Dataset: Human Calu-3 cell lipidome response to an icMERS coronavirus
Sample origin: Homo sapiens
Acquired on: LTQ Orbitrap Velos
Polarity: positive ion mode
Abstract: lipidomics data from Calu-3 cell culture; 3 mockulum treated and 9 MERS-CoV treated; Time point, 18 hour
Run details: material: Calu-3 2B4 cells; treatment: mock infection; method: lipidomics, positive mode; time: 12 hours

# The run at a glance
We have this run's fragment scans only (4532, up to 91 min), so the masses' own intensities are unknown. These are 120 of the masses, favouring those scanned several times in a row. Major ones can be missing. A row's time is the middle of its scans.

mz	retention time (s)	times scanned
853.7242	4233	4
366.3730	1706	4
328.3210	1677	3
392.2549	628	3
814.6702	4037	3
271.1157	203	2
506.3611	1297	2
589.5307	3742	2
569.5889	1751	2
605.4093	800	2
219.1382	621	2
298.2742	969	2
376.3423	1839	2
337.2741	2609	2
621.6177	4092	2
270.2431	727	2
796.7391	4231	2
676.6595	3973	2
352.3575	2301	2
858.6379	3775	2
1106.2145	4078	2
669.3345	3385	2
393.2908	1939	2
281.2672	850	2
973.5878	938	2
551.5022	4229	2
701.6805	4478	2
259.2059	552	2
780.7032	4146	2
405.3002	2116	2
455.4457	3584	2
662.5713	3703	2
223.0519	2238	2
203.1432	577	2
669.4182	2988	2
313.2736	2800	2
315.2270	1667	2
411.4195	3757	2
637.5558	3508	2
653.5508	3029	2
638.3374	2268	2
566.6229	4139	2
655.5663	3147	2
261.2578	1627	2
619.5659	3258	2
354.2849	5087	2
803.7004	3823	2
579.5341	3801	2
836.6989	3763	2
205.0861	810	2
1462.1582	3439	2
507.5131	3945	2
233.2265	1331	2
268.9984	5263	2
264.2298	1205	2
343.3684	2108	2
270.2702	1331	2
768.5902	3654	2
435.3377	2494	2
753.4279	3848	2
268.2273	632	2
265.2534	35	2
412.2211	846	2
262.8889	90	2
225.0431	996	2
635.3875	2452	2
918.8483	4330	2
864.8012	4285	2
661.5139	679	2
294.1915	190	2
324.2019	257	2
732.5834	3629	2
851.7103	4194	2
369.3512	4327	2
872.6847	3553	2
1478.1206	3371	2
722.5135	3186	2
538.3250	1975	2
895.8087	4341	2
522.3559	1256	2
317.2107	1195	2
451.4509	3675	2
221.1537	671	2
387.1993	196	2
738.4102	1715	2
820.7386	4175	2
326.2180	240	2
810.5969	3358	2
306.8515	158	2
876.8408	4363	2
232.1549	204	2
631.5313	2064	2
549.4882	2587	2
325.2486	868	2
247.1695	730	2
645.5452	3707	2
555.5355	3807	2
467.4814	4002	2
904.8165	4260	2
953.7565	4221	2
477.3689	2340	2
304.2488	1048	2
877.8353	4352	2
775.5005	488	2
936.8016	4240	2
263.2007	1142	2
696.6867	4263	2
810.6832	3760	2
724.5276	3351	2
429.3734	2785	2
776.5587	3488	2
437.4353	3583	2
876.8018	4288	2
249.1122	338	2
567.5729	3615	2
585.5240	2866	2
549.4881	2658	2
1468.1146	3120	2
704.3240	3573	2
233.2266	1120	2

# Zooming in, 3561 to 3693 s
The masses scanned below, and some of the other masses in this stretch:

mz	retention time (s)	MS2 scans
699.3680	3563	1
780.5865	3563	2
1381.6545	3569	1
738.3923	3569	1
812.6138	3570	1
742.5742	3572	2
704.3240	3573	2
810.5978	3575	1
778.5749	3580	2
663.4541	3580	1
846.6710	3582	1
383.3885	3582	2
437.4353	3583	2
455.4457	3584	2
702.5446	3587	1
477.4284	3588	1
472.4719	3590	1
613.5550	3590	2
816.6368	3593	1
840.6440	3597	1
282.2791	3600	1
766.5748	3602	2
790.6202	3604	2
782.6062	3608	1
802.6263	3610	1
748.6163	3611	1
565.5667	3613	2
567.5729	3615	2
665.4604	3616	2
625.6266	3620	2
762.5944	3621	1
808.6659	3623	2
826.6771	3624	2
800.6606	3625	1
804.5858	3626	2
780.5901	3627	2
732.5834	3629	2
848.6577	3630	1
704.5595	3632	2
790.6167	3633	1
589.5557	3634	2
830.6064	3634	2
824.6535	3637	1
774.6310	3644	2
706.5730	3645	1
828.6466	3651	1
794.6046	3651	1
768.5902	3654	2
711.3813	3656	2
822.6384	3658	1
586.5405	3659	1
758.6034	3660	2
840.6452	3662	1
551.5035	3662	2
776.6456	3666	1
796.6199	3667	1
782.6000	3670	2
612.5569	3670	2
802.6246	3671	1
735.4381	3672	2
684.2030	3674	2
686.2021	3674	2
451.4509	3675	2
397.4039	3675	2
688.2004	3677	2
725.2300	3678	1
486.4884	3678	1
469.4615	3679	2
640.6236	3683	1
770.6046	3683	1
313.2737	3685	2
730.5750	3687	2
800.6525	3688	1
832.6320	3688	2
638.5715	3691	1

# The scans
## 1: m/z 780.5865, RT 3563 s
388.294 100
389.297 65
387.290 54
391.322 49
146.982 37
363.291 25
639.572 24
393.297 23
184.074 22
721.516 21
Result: Ion formula probably C45H83NO7P+. A better scan would help confirm this.
Assigned peaks: 184.074 C5H15NO4P+; 363.291 C23H39O3+; 387.290 C25H39O3+; 391.322 C25H43O3+; 639.572 C43H75O3+; 721.516 C42H74O7P+

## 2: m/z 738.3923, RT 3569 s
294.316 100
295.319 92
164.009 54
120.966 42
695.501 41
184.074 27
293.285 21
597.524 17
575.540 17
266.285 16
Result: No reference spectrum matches. No confident formula.

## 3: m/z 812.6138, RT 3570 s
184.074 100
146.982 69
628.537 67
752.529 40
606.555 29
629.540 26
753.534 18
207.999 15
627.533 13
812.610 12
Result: C44H88NNaO8P+ fits the precursor's mass; [M+Na]+ of C44H88NO8P. Structure not assigned.
Assigned peaks: 146.982 C2H5NaO4P+; 207.999 C3H8NNaO6P+; 812.610 C44H88NNaO8P+ precursor

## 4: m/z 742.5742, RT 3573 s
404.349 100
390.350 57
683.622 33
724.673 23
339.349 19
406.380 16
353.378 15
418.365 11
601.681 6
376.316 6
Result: Ion formula probably C42H81NO7P+. A better scan would help confirm this.

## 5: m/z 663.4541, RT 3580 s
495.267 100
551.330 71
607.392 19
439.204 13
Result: Likely Tris(2,4-di-tert-butylphenyl)phosphate, CC(C)(C)c1ccc(OP(=O)(Oc2ccc(C(C)(C)C)cc2C(C)(C)C)Oc2ccc(C(C)(C)C)cc2C(C)(C)C)c(C(C)(C)C)c1 or a close isomer (C42H63O4P, [M+H]+). Class: Organic phosphoric acids and derivatives.
Assigned peaks: 439.204 C26H32O4P+; 495.267 C30H40O4P+; 551.330 C34H48O4P+; 607.392 C38H56O4P+
Possible structures for C42H63O4P [M+H]+ (probability): Tris(2,4-di-tert-butylphenyl)phosphate, CC(C)(C)c1ccc(OP(=O)(Oc2ccc(C(C)(C)C)cc2C(C)(C)C)Oc2ccc(C(C)(C)C)cc2C(C)(C)C)c(C(C)(C)C)c1: 0.40; tris(3,5-ditert-butylphenyl) phosphate, CC(C)(C)c1cc(OP(=O)(Oc2cc(C(C)(C)C)cc(C(C)(C)C)c2)Oc2cc(C(C)(C)C)cc(C(C)(C)C)c2)cc(C(C)(C)C)c1: 0.04; other: 0.56

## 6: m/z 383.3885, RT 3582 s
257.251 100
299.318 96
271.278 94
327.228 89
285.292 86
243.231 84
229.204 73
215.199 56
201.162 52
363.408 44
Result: Ion formula probably C25H51O2+. A better scan would help confirm this. Some main peaks are unassigned, so the spectrum may be mixed.

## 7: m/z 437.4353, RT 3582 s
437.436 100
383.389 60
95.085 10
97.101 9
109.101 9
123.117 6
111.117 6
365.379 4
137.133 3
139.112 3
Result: Ion formula probably C29H57O2+. Another ion of the same compound would help confirm this.
Assigned peaks: 95.085 C7H11+; 97.101 C7H13+; 109.101 C8H13+; 111.117 C8H15+; 123.117 C9H15+; 137.133 C10H17+; 139.112 C9H15O+; 365.379 C25H49O+; 383.389 C25H51O2+; 437.436 C29H57O2+ precursor

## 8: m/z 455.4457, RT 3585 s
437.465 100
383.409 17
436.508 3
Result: Ion formula probably C29H59O3+. A better scan would help confirm this. Some main peaks are unassigned, so the spectrum may be mixed.

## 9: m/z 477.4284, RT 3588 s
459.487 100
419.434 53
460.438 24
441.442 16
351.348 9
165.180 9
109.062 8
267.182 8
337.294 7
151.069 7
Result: Ion formula probably C29H58NaO3+. Another ion of the same compound would help confirm this.

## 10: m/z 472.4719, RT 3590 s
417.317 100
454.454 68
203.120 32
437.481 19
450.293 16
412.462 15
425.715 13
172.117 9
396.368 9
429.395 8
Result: Ion formula probably C29H62NO3+. A better scan would help confirm this. Some main peaks are unassigned, so the spectrum may be mixed.

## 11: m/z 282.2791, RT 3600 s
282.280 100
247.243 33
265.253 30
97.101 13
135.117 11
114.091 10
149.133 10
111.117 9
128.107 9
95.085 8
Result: A weak lead: FA 18:1 amide, C18H35NO, [M+H]+.
Assigned peaks: 95.085 C7H11+; 97.101 C7H13+; 111.117 C8H15+; 114.091 C6H12NO+; 128.107 C7H14NO+; 135.117 C10H15+; 149.133 C11H17+; 247.243 C18H31+; 265.253 C18H33O+; 282.280 C18H36NO+ precursor

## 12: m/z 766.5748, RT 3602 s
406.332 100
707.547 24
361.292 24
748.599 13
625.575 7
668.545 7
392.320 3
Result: Ion formula probably C44H81NO7P+.
Assigned peaks: 406.332 C25H44NO3+

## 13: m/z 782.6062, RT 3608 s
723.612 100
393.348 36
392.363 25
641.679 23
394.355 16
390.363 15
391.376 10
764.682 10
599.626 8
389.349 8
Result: Ion formula probably C45H85NO7P+. A better scan would help confirm this.

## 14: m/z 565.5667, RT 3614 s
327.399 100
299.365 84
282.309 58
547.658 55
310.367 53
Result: Ion formula probably C36H73N2O2+. A better scan would help confirm this. Some main peaks are unassigned, so the spectrum may be mixed.

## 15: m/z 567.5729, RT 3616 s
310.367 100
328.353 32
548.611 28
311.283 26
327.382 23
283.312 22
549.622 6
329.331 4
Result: Ion formula probably C36H73N2O2+. The selected precursor is its M+2 isotope peak.

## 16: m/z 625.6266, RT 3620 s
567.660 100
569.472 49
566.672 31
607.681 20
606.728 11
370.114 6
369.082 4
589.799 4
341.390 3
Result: Likely inorganic or metal-containing ion. A better scan would help confirm this.

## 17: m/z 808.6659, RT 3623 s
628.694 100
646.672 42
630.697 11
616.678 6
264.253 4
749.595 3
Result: The ion is C48H90NO8+. A better scan would help confirm this.

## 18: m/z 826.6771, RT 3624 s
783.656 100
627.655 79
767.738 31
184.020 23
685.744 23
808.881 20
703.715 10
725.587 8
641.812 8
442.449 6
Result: Ion formula probably C48H92NO9+. A better scan would help confirm this.

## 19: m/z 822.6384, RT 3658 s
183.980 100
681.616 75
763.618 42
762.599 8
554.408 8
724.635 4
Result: Ion formula probably C48H89NO7P+. A better scan would help confirm this.

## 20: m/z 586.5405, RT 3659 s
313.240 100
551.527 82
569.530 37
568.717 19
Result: The ion is C35H72NO5+. A better scan would help confirm this.

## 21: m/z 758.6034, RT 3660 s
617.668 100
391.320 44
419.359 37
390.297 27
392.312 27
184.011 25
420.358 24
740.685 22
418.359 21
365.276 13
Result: Ion formula probably C43H85NO7P+. A better scan would help confirm this.

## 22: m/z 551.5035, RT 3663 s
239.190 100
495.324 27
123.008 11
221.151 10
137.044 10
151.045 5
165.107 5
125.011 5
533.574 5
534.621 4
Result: Ion formula probably C35H67O4+. A better scan would help confirm this.

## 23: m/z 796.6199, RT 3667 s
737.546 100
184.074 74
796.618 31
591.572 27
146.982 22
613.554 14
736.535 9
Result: Ion formula probably C44H88NNaO7P+.
Assigned peaks: 146.982 C2H5NaO4P+; 737.546 C41H79NaO7P+; 796.618 C44H88NNaO7P+ precursor

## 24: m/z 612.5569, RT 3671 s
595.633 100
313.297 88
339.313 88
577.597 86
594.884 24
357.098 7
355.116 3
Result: Ion formula probably C37H74NO5+. Some main peaks are unassigned, so the spectrum may be mixed.

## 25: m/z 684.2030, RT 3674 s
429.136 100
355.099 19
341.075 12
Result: Likely siloxane background ion. A better scan would help confirm this.

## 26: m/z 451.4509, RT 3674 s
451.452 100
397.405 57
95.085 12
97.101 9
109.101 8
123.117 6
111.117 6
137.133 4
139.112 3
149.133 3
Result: Ion formula probably C30H59O2+. Another ion of the same compound would help confirm this.
Assigned peaks: 95.085 C7H11+; 97.101 C7H13+; 109.101 C8H13+; 111.117 C8H15+; 123.117 C9H15+; 137.133 C10H17+; 139.112 C9H15O+; 149.133 C11H17+; 397.405 C26H53O2+; 451.452 C30H59O2+ precursor

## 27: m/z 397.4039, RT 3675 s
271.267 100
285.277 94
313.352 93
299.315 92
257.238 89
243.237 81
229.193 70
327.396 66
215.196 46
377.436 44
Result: Ion formula probably C26H53O2+. A better scan would help confirm this. Some main peaks are unassigned, so the spectrum may be mixed.

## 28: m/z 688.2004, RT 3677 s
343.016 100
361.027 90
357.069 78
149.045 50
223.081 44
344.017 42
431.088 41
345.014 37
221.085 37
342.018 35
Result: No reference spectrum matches. No confident formula.

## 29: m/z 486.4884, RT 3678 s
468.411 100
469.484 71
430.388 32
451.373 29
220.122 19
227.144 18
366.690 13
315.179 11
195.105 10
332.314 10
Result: Ion formula probably C30H64NO3+. A better scan would help confirm this.

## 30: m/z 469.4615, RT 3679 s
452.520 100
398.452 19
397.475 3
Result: Ion formula probably C30H61O3+. A better scan would help confirm this. Some main peaks are unassigned, so the spectrum may be mixed.

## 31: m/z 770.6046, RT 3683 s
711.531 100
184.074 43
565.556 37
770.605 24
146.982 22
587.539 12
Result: Ion formula probably C42H86NNaO7P+. Class: Glycerophospholipids.
Assigned peaks: 146.982 C2H5NaO4P+; 565.556 C37H73O3+; 711.531 C39H77NaO7P+; 770.605 C42H86NNaO7P+ precursor

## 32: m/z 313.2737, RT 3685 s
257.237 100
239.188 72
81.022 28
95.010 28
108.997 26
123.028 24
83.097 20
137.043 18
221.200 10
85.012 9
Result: The ion is C19H37O3+. A better scan would help confirm this. Some main peaks are unassigned, so the spectrum may be mixed.

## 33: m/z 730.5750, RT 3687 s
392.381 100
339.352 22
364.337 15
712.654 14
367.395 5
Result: The ion is C41H81NO7P+. A better scan would help confirm this. Some main peaks are unassigned, so the spectrum may be mixed.

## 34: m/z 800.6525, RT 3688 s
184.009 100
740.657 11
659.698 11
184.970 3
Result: Ion formula probably C46H91NO7P+. A better scan would help confirm this.

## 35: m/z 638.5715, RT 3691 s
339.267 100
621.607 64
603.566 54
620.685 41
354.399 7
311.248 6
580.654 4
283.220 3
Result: Ion formula probably C39H76NO5+. A better scan would help confirm this. Some main peaks are unassigned, so the spectrum may be mixed.

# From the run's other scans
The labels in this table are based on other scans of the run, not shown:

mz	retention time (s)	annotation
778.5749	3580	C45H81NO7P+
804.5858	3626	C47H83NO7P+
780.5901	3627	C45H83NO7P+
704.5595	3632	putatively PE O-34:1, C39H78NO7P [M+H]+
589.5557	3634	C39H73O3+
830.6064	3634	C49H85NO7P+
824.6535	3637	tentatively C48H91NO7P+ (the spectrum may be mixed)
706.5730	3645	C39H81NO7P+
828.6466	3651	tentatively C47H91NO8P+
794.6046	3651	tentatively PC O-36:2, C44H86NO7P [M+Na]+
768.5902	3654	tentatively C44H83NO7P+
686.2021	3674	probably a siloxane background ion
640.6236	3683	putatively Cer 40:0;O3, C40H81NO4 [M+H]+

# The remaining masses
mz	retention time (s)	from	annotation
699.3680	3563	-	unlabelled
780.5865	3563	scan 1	tentatively C45H83NO7P+
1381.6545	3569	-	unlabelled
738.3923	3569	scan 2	unlabelled
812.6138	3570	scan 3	probably C44H88NO8P [M+Na]+
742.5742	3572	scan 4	tentatively C42H81NO7P+
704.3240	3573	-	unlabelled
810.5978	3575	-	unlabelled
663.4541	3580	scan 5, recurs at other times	likely Tris(2,4-di-tert-butylphenyl)phosphate or an isomer, C42H63O4P [M+H]+, usually a lab contaminant (perhaps background, or a peak's tail)
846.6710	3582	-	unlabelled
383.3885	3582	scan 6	tentatively C25H51O2+ (the spectrum may be mixed)
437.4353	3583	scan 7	tentatively C29H57O2+
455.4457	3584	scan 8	tentatively C29H59O3+ (the spectrum may be mixed)
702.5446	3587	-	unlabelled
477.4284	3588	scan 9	tentatively C29H58NaO3+
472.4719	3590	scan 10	tentatively C29H62NO3+ (the spectrum may be mixed)
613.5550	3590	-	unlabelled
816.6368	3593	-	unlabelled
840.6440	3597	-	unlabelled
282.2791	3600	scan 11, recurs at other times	tentatively FA 18:1 amide, C18H35NO [M+H]+, usually a lab contaminant (perhaps background, or a peak's tail)
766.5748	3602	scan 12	tentatively C44H81NO7P+
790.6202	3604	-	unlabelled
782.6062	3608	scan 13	tentatively C45H85NO7P+
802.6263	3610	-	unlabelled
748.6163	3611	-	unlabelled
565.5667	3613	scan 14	tentatively C36H73N2O2+ (the spectrum may be mixed)
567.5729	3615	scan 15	perhaps an isotope peak of C36H73N2O2+
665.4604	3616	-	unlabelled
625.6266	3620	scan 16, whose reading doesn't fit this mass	unlabelled
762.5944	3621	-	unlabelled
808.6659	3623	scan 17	probably C48H90NO8+
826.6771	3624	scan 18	tentatively C48H92NO9+
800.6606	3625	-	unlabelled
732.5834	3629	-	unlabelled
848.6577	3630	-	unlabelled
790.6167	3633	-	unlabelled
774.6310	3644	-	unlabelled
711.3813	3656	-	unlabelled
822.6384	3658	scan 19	tentatively C48H89NO7P+
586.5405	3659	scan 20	probably C35H72NO5+
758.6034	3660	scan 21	tentatively C43H85NO7P+
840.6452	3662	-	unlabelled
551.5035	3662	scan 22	tentatively C35H67O4+
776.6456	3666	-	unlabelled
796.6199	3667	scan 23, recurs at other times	tentatively C44H88NNaO7P+ (perhaps background, or a peak's tail)
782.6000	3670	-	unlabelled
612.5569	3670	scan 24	tentatively C37H74NO5+ (the spectrum may be mixed)
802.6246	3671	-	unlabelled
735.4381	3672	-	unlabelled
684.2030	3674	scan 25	probably a siloxane background ion
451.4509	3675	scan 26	tentatively C30H59O2+
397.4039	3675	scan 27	tentatively C26H53O2+ (the spectrum may be mixed)
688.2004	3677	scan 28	unlabelled
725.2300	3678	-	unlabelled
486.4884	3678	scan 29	tentatively C30H64NO3+
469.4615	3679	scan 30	tentatively C30H61O3+ (the spectrum may be mixed)
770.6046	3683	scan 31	tentatively C42H86NNaO7P+
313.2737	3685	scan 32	probably C19H37O3+ (the spectrum may be mixed)
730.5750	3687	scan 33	probably C41H81NO7P+ (the spectrum may be mixed)
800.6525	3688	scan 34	tentatively C46H91NO7P+
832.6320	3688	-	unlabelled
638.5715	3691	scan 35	tentatively C39H76NO5+ (the spectrum may be mixed)